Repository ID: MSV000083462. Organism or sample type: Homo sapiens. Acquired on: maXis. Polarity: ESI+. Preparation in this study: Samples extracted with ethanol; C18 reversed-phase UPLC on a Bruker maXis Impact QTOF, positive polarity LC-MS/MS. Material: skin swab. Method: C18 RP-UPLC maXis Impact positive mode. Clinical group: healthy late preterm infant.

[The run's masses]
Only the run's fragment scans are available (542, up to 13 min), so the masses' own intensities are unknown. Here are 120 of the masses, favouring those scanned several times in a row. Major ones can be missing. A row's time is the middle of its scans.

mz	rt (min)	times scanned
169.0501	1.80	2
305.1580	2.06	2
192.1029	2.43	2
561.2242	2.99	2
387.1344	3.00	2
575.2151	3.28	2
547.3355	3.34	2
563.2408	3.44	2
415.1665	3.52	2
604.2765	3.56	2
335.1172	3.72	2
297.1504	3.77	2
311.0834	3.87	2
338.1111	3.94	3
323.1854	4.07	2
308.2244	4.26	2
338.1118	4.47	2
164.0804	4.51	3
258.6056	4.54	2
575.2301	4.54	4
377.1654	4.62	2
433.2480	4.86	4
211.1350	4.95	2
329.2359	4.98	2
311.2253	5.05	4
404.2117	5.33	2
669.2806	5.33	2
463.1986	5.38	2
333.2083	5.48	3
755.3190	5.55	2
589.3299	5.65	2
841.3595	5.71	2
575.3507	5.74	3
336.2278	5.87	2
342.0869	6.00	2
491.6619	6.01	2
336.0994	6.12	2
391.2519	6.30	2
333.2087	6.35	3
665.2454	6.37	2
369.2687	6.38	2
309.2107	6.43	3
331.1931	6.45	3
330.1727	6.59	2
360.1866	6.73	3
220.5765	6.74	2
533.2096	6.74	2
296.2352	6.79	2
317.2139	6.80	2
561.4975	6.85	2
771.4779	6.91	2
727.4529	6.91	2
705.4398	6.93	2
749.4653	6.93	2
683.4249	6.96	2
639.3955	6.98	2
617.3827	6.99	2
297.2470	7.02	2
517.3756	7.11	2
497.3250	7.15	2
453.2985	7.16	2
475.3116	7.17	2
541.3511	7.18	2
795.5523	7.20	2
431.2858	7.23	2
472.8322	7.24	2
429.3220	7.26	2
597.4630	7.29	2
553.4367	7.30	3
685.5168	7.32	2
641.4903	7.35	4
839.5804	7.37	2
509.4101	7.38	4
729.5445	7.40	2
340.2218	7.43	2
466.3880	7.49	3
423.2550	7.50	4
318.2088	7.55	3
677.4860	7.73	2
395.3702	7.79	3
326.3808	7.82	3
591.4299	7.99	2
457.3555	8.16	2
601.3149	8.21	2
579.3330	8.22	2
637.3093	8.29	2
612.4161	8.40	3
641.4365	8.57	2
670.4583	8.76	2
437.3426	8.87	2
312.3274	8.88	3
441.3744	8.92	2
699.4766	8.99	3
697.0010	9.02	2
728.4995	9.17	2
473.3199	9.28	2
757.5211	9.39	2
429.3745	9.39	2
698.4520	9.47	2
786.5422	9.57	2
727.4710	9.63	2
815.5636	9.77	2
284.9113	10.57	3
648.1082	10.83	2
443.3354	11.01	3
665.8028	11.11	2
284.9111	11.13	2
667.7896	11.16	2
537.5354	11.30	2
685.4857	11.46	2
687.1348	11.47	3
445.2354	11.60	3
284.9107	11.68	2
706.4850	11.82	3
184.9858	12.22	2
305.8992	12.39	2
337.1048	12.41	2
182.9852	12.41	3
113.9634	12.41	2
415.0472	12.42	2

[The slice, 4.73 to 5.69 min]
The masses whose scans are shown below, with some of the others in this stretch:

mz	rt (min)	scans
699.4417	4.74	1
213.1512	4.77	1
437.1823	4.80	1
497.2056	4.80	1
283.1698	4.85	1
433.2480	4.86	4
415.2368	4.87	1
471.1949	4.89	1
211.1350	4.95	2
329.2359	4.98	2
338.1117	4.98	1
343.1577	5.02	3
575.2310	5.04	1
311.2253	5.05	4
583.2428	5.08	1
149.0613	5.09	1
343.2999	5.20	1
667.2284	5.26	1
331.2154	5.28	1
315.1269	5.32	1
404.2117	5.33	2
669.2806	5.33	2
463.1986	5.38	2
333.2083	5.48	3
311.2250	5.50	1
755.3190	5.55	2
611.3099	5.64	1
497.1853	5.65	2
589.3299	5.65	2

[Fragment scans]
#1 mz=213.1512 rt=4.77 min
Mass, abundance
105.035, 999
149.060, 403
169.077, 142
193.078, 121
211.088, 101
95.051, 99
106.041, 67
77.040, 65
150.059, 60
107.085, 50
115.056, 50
Best ion formula, uncertain: C12H21O3+. A better scan would help confirm this.
Peak assignments:
- 77.040: C6H5+
- 95.051: C6H7O+ (C6H14O2 lost)
- 105.035: C7H5O+
- 107.085: C8H11+ (C4H10O3 lost)
- 115.056: C9H7+

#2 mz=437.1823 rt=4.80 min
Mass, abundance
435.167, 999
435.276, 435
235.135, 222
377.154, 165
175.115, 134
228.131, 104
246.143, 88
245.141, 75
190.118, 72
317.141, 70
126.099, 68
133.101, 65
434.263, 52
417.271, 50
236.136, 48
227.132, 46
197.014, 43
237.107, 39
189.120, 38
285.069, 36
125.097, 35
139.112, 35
C20H30NaO9+; most likely C20H30O9 as [M+Na]+. No structure assigned. Some main peaks are unassigned, so the spectrum may be mixed.

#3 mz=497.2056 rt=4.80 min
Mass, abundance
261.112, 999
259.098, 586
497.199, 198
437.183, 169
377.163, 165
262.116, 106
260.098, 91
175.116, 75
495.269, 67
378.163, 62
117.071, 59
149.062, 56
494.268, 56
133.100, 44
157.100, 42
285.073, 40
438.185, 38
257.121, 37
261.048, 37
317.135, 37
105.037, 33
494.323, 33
Best ion formula, uncertain: C22H34NaO11+. A better scan would help confirm this.
Peak assignments:
- 117.071: C9H9+
- 259.098: C15H15O4+
- 377.163: C20H25O7+
- 497.199: C22H34NaO11+ (precursor)

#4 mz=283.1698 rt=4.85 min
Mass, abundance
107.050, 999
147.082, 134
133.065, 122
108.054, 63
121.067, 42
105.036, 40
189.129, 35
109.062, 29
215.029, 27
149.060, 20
Ion formula C19H23O2+; adduct and structure open.
Peak assignments:
- 107.050: C7H7O+ (C12H16O lost)
- 133.065: C9H9O+ (C10H14O lost)
- 147.082: C10H11O+ (C9H12O lost)
Ranked candidates for C19H24O3 [M+H-H2O]+:
- Centrolobol, Oc1ccc(CCCCC(O)CCc2ccc(O)cc2)cc1 (10%)
- something else (90%)

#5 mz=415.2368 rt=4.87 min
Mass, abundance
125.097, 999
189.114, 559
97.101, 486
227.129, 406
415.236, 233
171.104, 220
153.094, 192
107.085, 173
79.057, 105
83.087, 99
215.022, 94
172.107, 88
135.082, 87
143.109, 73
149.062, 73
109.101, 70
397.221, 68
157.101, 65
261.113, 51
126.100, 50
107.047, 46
Ion formula C21H35O8+; adduct and structure open.
Peak assignments:
- 83.087: C6H11+
- 97.101: C7H13+
- 107.085: C8H11+
- 109.101: C8H13+
- 125.097: C8H13O+
- 135.082: C9H11O+
- 149.062: C9H9O2+
- 157.101: C12H13+
- 171.104: C9H15O3+
- 189.114: C9H17O4+
- 227.129: C12H19O4+ (C9H16O4 lost)
- 397.221: C21H33O7+ (H2O lost)
- 415.236: C21H35O8+ (precursor)

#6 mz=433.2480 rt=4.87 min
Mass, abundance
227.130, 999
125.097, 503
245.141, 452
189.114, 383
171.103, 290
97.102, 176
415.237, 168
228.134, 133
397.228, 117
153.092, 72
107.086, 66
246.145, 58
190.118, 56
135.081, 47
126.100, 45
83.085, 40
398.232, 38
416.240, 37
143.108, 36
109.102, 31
Likely magnesium adduct ion: MgC18H39N3O5S+.

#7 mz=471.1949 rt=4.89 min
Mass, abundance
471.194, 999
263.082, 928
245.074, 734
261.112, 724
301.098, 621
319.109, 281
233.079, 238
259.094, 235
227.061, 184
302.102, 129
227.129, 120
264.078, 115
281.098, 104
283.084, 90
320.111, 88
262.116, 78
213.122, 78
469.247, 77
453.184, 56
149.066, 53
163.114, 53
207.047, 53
Formula candidates: C25H31N2O5S+ 0.28.

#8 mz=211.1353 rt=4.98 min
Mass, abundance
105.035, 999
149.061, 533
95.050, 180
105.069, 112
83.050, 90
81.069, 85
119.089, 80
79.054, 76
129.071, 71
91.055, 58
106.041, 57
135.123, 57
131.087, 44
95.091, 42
C12H19O3+; most likely C12H18O3 as [M+H]+. No structure assigned. A better scan would help confirm this.
Peak assignments:
- 79.054: C6H7+ (C6H12O3 lost)
- 81.069: C6H9+ (C6H10O3 lost)
- 83.050: C5H7O+ (C7H12O2 lost)
- 91.055: C7H7+ (C5H12O3 lost)
- 95.050: C6H7O+ (C6H12O2 lost)
- 105.035: C7H5O+
- 105.069: C8H9+ (C4H10O3 lost)
- 129.071: C10H9+
- 131.087: C10H11+
- 149.061: C9H9O2+

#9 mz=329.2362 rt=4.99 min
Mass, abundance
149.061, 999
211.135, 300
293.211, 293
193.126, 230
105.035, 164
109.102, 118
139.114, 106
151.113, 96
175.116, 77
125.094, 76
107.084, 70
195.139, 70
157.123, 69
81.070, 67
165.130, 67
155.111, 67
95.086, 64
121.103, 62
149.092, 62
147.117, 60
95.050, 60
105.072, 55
A weak lead: FA 18:2;O3, C18H32O5, [M+H]+.
Peak assignments:
- 81.070: C6H9+
- 95.050: C6H7O+
- 95.086: C7H11+
- 105.035: C7H5O+
- 107.084: C8H11+
- 109.102: C8H13+
- 121.103: C9H13+
- 125.094: C8H13O+
- 147.117: C11H15+
- 149.061: C9H9O2+
- 151.113: C10H15O+ (C8H18O4 lost)
- 157.123: C9H17O2+ (C9H16O3 lost)
- 195.139: C12H19O2+ (C6H14O3 lost)
- 211.135: C12H19O3+ (C6H14O2 lost)
- 293.211: C18H29O3+ (2 H2O lost)

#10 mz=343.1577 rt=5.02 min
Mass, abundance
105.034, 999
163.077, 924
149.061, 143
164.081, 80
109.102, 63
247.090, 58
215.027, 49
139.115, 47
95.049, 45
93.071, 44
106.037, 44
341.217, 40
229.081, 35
[M+H]+ of C20H22O5; best candidate, uncertain: Di(propylene glycol) dibenzoate, CC(COCC(C)OC(=O)c1ccccc1)OC(=O)c1ccccc1.
Peak assignments:
- 93.071: C7H9+
- 95.049: C6H7O+
- 105.034: C7H5O+
- 109.102: C8H13+
- 149.061: C9H9O2+ (C11H14O3 lost)
- 163.077: C10H11O2+ (C10H12O3 lost)
Ranked candidates for C20H22O5 [M+H]+:
- Di(propylene glycol) dibenzoate, CC(COCC(C)OC(=O)c1ccccc1)OC(=O)c1ccccc1 (59%)
- 2-(2-benzoyloxypropoxy)propyl benzoate, CC(COC(=O)c1ccccc1)OCC(C)OC(=O)c1ccccc1 (11%)
- 3-(3-benzoyloxypropoxy)propyl benzoate, O=C(OCCCOCCCOC(=O)c1ccccc1)c1ccccc1 (10%)
- 2-(1-benzoyloxypropan-2-yloxy)propyl benzoate, CC(COC(=O)c1ccccc1)OC(C)COC(=O)c1ccccc1 (9%)
- something else (11%)

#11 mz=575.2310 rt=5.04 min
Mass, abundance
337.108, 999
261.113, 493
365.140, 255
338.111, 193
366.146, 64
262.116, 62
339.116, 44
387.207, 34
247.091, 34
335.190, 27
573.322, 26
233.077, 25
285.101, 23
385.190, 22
Best ion formula, uncertain: C31H36NaO9+. A better scan would help confirm this.

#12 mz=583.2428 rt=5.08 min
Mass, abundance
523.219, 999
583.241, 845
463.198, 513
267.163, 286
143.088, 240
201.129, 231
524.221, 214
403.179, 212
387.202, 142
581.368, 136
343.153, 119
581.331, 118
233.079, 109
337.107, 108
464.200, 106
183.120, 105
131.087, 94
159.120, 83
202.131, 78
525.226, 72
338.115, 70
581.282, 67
Best ion formula, uncertain: C26H40NaO13+.
Peak assignments:
- 131.087: C10H11+
- 143.088: C11H11+
- 201.129: C14H17O+
- 267.163: C15H23O4+
- 343.153: C18H24NaO5+
- 403.179: C15H31O12+ (C11H9NaO lost)
- 583.241: C26H40NaO13+ (precursor)

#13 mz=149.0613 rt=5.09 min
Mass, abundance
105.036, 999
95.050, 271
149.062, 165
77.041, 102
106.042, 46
Ion formula C9H9O2+; adduct and structure open. A better scan would help confirm this. Some main peaks are unassigned, so the spectrum may be mixed.

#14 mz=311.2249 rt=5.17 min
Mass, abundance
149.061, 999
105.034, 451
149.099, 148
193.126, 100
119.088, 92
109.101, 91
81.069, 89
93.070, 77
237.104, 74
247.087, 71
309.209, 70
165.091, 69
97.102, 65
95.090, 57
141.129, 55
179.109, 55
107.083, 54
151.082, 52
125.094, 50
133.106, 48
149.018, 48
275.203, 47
Ion formula C18H31O4+; adduct and structure open. A better scan would help confirm this.
Peak assignments:
- 81.069: C6H9+
- 93.070: C7H9+
- 97.102: C7H13+
- 105.034: C7H5O+
- 109.101: C8H13+
- 141.129: C9H17O+ (C9H14O3 lost)
- 149.061: C9H9O2+
- 165.091: C10H13O2+ (C8H18O2 lost)
- 275.203: C18H27O2+ (2 H2O lost)

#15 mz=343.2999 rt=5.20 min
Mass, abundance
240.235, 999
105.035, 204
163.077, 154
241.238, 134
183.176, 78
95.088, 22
Ion formula C19H39N2O3+; adduct and structure open.
Peak assignments:
- 105.035: C7H5O+
- 163.077: C10H11O2+
- 183.176: C12H23O+ (C7H16N2O2 lost)
- 240.235: C15H30NO+ (C4H9NO2 lost)

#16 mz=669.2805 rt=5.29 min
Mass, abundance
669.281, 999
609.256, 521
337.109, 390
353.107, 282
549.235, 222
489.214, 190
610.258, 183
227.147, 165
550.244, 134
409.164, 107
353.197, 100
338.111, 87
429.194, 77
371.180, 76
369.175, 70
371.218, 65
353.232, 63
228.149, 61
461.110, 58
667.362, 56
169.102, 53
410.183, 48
Best ion formula, uncertain: C30H46NaO15+.
Peak assignments:
- 169.102: C13H13+
- 369.175: C15H29O10+
- 371.180: C20H28NaO5+
- 371.218: C21H32NaO4+
- 489.214: C24H34NaO9+ (C6H12O6 lost)
- 669.281: C30H46NaO15+ (precursor)

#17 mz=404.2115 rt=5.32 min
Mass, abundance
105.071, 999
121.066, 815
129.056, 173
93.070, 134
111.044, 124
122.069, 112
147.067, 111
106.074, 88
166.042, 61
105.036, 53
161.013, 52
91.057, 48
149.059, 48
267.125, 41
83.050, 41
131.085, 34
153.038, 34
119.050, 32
C22H30NO6+; most likely C22H26O6 as [M+NH4]+. No structure assigned.
Peak assignments:
- 83.050: C5H7O+
- 93.070: C7H9+
- 105.071: C8H9+
- 111.044: C6H7O2+
- 121.066: C8H9O+
- 129.056: C6H9O3+
- 147.067: C6H11O4+
- 149.059: C9H9O2+
- 267.125: C14H19O5+ (C8H11NO lost)
Ranked candidates for C22H26O6 [M+NH4]+:
- Cc1ccc(C2OC3COC(c4ccc(C)cc4)OC3C(C(O)CO)O2)cc1 (47%)
- Cc1ccc(C2OCC(C(O)C(O)C3COC(c4ccc(C)cc4)O3)O2)cc1 (9%)
- Cc1ccccc1C1OC2COC(c3ccccc3C)OC2C(C(O)CO)O1 (4%)
- Cc1ccc(C2OCC(C3OC(c4ccc(C)cc4)OC3C(O)CO)O2)cc1 (3%)
- something else (37%)

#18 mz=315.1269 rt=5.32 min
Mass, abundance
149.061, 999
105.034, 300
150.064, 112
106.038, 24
Likely Diethylene glycol dibenzoate, O=C(OCCOCCOC(=O)c1ccccc1)c1ccccc1 or a close isomer (C18H18O5, [M+H]+).
Peak assignments:
- 105.034: C7H5O+
- 149.061: C9H9O2+ (C9H10O3 lost)
Ranked candidates for C18H18O5 [M+H]+:
- Diethylene glycol dibenzoate, O=C(OCCOCCOC(=O)c1ccccc1)c1ccccc1 (48%)
- something else (52%)

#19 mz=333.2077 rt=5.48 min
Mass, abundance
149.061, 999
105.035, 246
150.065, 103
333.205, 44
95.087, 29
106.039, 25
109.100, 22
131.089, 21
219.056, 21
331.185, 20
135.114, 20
Best ion formula, uncertain: C20H29O4+. A better scan would help confirm this.
Peak assignments:
- 105.035: C7H5O+
- 149.061: C9H9O2+ (C11H20O2 lost)
- 333.205: C20H29O4+ (precursor)

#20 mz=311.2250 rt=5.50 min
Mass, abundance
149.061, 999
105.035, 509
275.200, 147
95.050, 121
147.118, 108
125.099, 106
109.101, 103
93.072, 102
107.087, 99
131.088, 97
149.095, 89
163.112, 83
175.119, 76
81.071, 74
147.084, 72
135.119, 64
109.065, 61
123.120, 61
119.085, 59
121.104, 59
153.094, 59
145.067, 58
Best ion formula, uncertain: C18H31O4+.
Peak assignments:
- 81.071: C6H9+
- 95.050: C6H7O+
- 105.035: C7H5O+
- 107.087: C8H11+
- 109.065: C7H9O+
- 109.101: C8H13+
- 119.085: C9H11+ (C9H20O4 lost)
- 147.118: C11H15+ (C7H16O4 lost)
- 149.061: C9H9O2+
- 149.095: C10H13O+ (C8H18O3 lost)
- 163.112: C11H15O+ (C7H16O3 lost)
- 275.200: C18H27O2+ (2 H2O lost)

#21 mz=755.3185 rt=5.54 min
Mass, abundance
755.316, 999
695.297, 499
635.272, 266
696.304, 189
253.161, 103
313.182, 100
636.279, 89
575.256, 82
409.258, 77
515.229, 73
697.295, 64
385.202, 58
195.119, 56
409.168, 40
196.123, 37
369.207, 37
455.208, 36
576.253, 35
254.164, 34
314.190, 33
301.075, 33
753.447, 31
Formula candidates: C30H51N4O18+ 0.10. Precursor loses C2H4O2 to 695.297, C6H12O6 to 575.256.

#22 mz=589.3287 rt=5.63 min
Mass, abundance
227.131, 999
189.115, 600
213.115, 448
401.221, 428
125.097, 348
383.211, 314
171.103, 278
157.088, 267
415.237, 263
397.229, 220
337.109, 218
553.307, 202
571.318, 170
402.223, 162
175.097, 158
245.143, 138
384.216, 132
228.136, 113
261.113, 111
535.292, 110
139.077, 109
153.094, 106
Best ion formula, uncertain: C29H49O12+. Another ion of the same compound would help confirm this.
Peak assignments:
- 125.097: C8H13O+
- 139.077: C8H11O2+
- 157.088: C8H13O3+
- 171.103: C9H15O3+
- 175.097: C8H15O4+
- 189.115: C9H17O4+
- 227.131: C12H19O4+
- 261.113: C15H17O4+
- 383.211: C20H31O7+
- 401.221: C20H33O8+ (C9H16O4 lost)
- 415.237: C21H35O8+ (C8H14O4 lost)
- 535.292: C29H43O9+ (3 H2O lost)
- 553.307: C29H45O10+ (2 H2O lost)
- 571.318: C29H47O11+ (H2O lost)

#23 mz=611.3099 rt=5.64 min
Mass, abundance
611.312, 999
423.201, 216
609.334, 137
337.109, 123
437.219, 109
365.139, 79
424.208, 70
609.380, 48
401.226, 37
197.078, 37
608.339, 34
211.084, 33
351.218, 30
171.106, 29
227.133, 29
Best ion formula, uncertain: C29H48NaO12+.
Peak assignments:
- 197.078: C8H14NaO4+
- 337.109: C11H22NaO10+
- 365.139: C13H26NaO10+
- 611.312: C29H48NaO12+ (precursor)

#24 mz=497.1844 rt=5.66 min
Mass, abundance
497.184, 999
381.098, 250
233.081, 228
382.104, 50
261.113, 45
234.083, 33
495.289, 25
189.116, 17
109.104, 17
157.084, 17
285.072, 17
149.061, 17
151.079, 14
C25H30NaO9+; most likely C25H30O9 as [M+Na]+. No structure assigned. Class: Benzene and substituted derivatives.
Peak assignments:
- 149.061: C9H9O2+
- 157.084: C6H14NaO3+
- 285.072: C14H14NaO5+
- 381.098: C19H18NaO7+ (C6H12O2 lost)
- 497.184: C25H30NaO9+ (precursor)

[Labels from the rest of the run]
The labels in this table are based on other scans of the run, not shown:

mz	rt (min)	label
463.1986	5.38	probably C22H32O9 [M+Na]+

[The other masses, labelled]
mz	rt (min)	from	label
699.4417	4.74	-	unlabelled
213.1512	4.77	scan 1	tentatively C12H21O3+
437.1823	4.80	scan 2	probably C20H30O9 [M+Na]+ (the spectrum may be mixed)
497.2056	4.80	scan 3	tentatively C22H34NaO11+
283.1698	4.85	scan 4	C19H23O2+
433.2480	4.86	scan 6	probably a magnesium adduct ion
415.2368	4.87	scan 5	C21H35O8+
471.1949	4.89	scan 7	unlabelled
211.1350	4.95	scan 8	probably C12H18O3 [M+H]+
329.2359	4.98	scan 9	tentatively FA 18:2;O3, C18H32O5 [M+H]+
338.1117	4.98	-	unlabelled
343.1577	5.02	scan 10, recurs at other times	tentatively Di(propylene glycol) dibenzoate, C20H22O5 [M+H]+, usually a lab contaminant (perhaps background, or a peak's tail)
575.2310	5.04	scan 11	tentatively C31H36NaO9+
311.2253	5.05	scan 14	probably C18H31O4+
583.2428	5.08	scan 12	tentatively C26H40NaO13+
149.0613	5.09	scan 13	probably C9H9O2+ (the spectrum may be mixed)
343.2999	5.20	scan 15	C19H39N2O3+
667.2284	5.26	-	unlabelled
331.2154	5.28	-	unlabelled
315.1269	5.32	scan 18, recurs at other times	likely Diethylene glycol dibenzoate or an isomer, C18H18O5 [M+H]+, usually a lab contaminant (perhaps background, or a peak's tail)
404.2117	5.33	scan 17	probably C22H26O6 [M+NH4]+
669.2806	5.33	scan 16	tentatively C30H46NaO15+
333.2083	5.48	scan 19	tentatively C20H29O4+
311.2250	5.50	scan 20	tentatively C18H31O4+
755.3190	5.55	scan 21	unlabelled
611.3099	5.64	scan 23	tentatively C29H48NaO12+
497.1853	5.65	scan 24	probably C25H30O9 [M+Na]+
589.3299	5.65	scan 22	tentatively C29H49O12+